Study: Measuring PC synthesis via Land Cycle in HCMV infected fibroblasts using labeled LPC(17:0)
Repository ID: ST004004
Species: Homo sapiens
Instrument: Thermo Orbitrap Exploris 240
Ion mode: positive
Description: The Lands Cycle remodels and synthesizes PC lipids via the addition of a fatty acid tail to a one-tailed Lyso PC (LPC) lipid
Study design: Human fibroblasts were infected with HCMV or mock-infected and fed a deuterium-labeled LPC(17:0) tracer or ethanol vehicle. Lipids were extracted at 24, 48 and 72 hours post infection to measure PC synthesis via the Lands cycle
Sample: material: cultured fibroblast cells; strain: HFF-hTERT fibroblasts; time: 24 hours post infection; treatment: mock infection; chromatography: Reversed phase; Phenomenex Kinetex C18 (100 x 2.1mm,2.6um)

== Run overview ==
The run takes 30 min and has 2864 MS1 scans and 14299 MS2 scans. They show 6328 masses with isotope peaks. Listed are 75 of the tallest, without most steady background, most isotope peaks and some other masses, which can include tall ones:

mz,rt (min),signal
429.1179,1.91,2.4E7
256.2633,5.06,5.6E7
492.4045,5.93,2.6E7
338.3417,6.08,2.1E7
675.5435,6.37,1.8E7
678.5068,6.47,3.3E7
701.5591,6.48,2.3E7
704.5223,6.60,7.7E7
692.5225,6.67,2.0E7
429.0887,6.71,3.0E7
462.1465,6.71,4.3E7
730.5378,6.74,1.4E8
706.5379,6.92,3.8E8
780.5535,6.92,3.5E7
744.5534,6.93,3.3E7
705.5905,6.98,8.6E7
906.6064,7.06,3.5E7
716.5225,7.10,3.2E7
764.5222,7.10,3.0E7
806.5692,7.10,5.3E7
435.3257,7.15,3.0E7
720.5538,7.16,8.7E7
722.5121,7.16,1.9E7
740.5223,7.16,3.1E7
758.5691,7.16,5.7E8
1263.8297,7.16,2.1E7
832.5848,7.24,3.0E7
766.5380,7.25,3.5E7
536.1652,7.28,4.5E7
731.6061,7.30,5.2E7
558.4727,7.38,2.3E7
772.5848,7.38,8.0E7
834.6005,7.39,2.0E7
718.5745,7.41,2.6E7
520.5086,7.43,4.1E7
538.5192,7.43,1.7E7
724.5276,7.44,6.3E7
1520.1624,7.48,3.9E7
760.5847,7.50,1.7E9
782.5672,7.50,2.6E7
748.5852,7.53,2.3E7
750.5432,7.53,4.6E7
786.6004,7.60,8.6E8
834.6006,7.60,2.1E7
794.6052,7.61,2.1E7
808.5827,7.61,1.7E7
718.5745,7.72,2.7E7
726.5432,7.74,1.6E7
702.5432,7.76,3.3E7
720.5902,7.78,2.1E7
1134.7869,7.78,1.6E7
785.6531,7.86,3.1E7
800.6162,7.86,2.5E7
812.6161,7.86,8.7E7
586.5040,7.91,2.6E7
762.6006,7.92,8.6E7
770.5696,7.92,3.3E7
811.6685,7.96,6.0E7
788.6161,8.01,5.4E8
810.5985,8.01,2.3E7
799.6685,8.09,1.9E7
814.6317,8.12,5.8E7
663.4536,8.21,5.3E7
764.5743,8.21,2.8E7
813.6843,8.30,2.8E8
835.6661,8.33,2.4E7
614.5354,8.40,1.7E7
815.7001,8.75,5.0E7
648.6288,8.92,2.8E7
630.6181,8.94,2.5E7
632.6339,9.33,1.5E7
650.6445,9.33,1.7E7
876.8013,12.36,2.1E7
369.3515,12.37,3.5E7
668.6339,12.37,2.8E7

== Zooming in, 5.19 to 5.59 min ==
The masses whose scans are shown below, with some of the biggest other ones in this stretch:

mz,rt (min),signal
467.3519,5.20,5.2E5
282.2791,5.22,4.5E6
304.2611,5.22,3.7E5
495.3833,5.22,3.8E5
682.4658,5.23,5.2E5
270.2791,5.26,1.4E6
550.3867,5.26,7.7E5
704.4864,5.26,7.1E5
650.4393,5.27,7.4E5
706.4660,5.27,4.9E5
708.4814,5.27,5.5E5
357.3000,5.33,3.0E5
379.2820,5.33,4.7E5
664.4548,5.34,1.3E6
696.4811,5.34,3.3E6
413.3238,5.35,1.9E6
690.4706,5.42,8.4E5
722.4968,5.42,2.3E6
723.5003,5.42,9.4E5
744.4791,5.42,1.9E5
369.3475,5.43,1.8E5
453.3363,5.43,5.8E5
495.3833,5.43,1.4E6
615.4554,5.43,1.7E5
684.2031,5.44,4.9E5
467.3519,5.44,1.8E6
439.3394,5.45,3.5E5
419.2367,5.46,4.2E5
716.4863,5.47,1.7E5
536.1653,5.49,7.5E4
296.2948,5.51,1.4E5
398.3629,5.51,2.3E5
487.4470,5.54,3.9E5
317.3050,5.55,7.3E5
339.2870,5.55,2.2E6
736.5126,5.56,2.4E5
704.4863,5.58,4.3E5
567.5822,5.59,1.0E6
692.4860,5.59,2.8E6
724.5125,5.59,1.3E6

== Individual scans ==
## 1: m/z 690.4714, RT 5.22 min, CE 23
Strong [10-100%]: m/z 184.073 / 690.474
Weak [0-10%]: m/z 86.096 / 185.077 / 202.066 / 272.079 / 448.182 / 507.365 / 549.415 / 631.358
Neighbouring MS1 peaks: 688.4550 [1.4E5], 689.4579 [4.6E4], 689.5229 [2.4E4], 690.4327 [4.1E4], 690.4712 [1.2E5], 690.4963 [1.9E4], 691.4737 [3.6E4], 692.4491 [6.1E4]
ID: Tentatively the lipid PC 28:2;O (C36H68NO9P, [M+H]+).

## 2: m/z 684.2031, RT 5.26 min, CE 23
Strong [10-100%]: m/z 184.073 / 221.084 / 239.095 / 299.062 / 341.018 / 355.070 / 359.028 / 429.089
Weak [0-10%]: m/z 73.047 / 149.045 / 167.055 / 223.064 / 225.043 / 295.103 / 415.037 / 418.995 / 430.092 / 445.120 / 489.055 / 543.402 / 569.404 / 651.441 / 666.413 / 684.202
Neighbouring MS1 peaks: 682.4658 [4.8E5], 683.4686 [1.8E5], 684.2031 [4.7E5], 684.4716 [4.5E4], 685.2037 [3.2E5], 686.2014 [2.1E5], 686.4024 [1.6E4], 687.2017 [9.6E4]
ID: Reads as siloxane background ion.

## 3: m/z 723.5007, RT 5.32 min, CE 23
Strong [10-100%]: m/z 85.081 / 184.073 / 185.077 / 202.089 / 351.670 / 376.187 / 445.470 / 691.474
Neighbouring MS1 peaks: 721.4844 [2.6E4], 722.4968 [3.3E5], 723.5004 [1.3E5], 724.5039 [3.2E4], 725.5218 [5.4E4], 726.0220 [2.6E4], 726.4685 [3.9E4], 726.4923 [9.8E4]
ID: Tentative composition C37H73NO10P+. The selected precursor is its M+1 isotope peak.

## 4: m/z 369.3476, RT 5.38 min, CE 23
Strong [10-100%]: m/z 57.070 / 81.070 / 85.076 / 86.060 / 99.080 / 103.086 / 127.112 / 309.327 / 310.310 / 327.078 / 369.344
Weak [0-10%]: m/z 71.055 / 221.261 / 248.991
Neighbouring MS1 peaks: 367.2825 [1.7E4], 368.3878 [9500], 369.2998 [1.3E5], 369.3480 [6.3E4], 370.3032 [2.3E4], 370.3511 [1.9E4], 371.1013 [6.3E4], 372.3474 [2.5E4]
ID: Fragments: 127.112 C8H15O+, 103.086 C4H11N2O+, 57.070 C4H9+. Ion C22H45N2O2+, likely [M+H]+ of C22H44N2O2; structure open. The spectrum may be mixed.
Chance of each structure for C22H44N2O2 [M+H]+:
  CCCCCCCCCCCCCCCCCC(=O)NCCNC(C)=O (in silico), p=19%
  something else, p=81%

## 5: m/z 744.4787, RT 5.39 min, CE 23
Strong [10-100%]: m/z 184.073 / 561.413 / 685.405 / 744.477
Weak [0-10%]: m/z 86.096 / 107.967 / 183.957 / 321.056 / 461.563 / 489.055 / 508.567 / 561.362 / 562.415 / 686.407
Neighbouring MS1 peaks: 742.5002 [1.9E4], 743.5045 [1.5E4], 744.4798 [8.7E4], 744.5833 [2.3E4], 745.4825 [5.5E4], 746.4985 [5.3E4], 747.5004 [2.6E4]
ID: Probably PS 31:0, C37H72NO10P, as [M+Na]+. This ion alone may not settle the call.

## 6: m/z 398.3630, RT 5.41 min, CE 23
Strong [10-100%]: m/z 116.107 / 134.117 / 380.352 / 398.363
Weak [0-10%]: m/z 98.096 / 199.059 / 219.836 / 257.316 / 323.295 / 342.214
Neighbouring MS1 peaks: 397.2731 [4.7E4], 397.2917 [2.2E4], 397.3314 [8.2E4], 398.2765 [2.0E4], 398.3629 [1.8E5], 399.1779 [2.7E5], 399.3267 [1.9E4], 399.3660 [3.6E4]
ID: Assigned product ions: 380.352 C24H46NO2+, 323.295 C21H39O2+, 134.117 C6H16NO2+, 116.107 C6H14NO+, 98.096 C6H12N+. Tentatively the lipid FA 18:1 amide of diisopropanolamine (C24H47NO3, [M+H]+).

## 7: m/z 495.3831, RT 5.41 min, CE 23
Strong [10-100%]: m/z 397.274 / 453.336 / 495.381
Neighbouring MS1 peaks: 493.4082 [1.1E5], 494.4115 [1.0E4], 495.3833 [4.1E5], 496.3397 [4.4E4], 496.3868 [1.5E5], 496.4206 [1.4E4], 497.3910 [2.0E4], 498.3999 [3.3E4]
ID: Fragments: 453.336 C30H45O3+, 397.274 C26H37O3+. Tentative composition C33H51O3+. Class: Prenol lipids.

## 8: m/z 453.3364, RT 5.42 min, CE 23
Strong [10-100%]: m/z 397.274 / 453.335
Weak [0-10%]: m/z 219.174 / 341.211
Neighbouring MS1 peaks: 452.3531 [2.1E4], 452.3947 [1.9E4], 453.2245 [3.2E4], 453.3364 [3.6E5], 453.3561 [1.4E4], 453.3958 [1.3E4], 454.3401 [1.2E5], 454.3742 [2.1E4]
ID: Elutes with scan 7, which has this ion among its fragments, so it may be a piece formed before the scan. Going by this scan only: Peaks explained: 397.274 C26H37O3+, 341.211 C22H29O3+. Tentatively 1,2-bis(3,5-ditert-butyl-4-hydroxyphenyl)ethanone, CC(C)(C)c1cc(CC(=O)c2cc(C(C)(C)C)c(O)c(C(C)(C)C)c2)cc(C(C)(C)C)c1O or a related isomer (C30H44O3, [M+H]+).
Chance of each structure for C30H44O3 [M+H]+:
  1,2-bis(3,5-ditert-butyl-4-hydroxyphenyl)ethanone, CC(C)(C)c1cc(CC(=O)c2cc(C(C)(C)C)c(O)c(C(C)(C)C)c2)cc(C(C)(C)C)c1O, p=34%
  something else, p=66%

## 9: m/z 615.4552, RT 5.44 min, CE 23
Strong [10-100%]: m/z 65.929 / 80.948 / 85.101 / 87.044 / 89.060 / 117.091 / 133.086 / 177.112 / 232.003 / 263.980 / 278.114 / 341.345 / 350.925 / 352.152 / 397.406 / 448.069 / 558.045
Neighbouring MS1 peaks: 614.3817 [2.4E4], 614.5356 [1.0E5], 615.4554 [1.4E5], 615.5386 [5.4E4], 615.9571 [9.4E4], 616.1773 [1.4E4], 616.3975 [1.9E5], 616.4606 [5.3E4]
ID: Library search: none. No formula scored well. The spectrum may be mixed.

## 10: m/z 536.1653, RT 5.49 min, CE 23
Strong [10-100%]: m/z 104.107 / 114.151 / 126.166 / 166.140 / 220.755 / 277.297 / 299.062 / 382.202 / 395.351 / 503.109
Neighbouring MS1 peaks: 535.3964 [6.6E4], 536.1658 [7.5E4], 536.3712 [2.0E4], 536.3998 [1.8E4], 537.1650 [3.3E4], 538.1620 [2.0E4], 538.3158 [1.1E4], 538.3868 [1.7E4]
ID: Reads as siloxane background ion. This scan alone may not settle the call.

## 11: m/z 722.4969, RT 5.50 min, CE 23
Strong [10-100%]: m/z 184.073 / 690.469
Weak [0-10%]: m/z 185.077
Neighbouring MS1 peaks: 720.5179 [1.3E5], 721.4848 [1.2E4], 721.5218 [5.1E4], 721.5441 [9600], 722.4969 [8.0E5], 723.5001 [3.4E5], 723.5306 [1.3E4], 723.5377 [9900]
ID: Appears at about the same time as scan 5, and together they fit one molecule, C37H72NO10P, as [M+Na]+ there and [M+H]+ here. So this ion is probably C37H73NO10P+.

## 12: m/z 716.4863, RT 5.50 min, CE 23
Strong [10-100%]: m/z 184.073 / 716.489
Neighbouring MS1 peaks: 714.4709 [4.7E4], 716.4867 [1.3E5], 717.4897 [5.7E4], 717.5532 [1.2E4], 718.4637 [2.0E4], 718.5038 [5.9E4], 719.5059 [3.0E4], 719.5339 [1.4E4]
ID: Tentative composition C38H71NO9P+.

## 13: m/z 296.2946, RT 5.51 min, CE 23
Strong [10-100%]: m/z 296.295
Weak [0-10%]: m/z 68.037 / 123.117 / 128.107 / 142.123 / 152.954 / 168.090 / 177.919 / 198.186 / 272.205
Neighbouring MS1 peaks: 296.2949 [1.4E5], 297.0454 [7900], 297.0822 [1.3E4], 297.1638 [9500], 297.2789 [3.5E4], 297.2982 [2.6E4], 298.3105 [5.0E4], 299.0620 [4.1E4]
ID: Assigned product ions: 198.186 C12H24NO+, 142.123 C8H16NO+, 128.107 C7H14NO+, 123.117 C9H15+. Tentative composition C19H38NO+.

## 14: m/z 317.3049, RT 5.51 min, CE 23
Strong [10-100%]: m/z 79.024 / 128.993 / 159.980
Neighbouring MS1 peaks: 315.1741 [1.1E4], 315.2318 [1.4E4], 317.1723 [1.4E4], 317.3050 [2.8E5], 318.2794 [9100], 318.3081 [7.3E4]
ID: Tentative composition C19H41O3+.

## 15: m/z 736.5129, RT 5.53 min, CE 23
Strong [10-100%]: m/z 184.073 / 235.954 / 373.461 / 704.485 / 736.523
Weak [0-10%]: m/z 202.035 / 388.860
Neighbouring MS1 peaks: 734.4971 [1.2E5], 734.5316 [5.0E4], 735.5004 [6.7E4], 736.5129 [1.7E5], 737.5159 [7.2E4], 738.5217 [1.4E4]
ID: Peaks explained: 704.485 C37H71NO9P+, 202.035 C7H8NO6+, 184.073 C5H15NO4P+. Tentatively the lipid PS 32:0 (C38H74NO10P, [M+H]+).

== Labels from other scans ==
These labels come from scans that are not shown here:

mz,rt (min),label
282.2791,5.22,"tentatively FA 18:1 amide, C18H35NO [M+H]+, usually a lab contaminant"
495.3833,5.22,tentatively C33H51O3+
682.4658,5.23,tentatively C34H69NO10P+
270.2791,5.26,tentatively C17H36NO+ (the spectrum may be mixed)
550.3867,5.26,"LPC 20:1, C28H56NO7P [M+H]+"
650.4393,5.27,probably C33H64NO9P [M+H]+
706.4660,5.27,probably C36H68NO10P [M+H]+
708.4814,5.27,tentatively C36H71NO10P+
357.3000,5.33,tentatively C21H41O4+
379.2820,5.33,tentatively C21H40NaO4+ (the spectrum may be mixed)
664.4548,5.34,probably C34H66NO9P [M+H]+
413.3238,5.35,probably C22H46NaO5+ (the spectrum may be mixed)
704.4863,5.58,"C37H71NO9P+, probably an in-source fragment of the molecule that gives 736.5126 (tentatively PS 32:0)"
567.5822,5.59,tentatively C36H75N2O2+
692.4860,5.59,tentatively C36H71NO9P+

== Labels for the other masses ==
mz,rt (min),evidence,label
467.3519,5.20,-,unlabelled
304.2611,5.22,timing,"probably [M+Na]+ of the molecule that gives 282.2791 (tentatively FA 18:1 amide), usually a lab contaminant"
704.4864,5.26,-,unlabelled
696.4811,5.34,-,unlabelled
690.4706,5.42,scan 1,"tentatively PC 28:2;O, C36H68NO9P [M+H]+"
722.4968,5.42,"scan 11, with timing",probably [M+H]+ of the molecule that gives 744.4791 (likely PS 31:0)
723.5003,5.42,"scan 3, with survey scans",probably an isotope peak of 722.4968
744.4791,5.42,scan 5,"likely PS 31:0, C37H72NO10P [M+Na]+"
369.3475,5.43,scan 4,probably C22H44N2O2 [M+H]+ (the spectrum may be mixed)
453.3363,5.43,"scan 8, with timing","tentatively 1,2-bis(3,5-ditert-butyl-4-hydroxyphenyl)ethanone or an isomer, C30H44O3 [M+H]+, though it may just be an in-source fragment of the molecule that gives 495.3833 (tentatively C33H51O3+)"
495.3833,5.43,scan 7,tentatively C33H51O3+
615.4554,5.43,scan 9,unlabelled
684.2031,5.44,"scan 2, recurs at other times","probably a siloxane background ion (perhaps background, or a peak's tail)"
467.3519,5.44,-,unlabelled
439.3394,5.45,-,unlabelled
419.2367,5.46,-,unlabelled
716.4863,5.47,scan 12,tentatively C38H71NO9P+
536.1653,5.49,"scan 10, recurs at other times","probably a siloxane background ion (perhaps background, or a peak's tail)"
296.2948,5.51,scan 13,tentatively C19H38NO+
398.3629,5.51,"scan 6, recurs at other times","tentatively FA 18:1 amide of diisopropanolamine, C24H47NO3 [M+H]+, usually a lab contaminant (perhaps background, or a peak's tail)"
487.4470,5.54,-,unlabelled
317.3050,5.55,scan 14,tentatively C19H41O3+
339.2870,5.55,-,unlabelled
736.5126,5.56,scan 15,"tentatively PS 32:0, C38H74NO10P [M+H]+"
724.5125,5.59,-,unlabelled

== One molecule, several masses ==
- At 5.22 min, 2 masses probably come from one molecule, tentatively FA 18:1 amide (C18H35NO), usually a lab contaminant: 282.2791 [M+H]+ and 304.2611 [M+Na]+.
- At 5.42 min, 2 masses probably come from one molecule, likely PS 31:0 (C37H72NO10P): 744.4791 [M+Na]+ and 722.4968 [M+H]+.
- At 5.56 min, 2 masses probably come from one molecule, tentatively PS 32:0 (C38H74NO10P): 736.5126 [M+H]+ and 704.4863 fragment.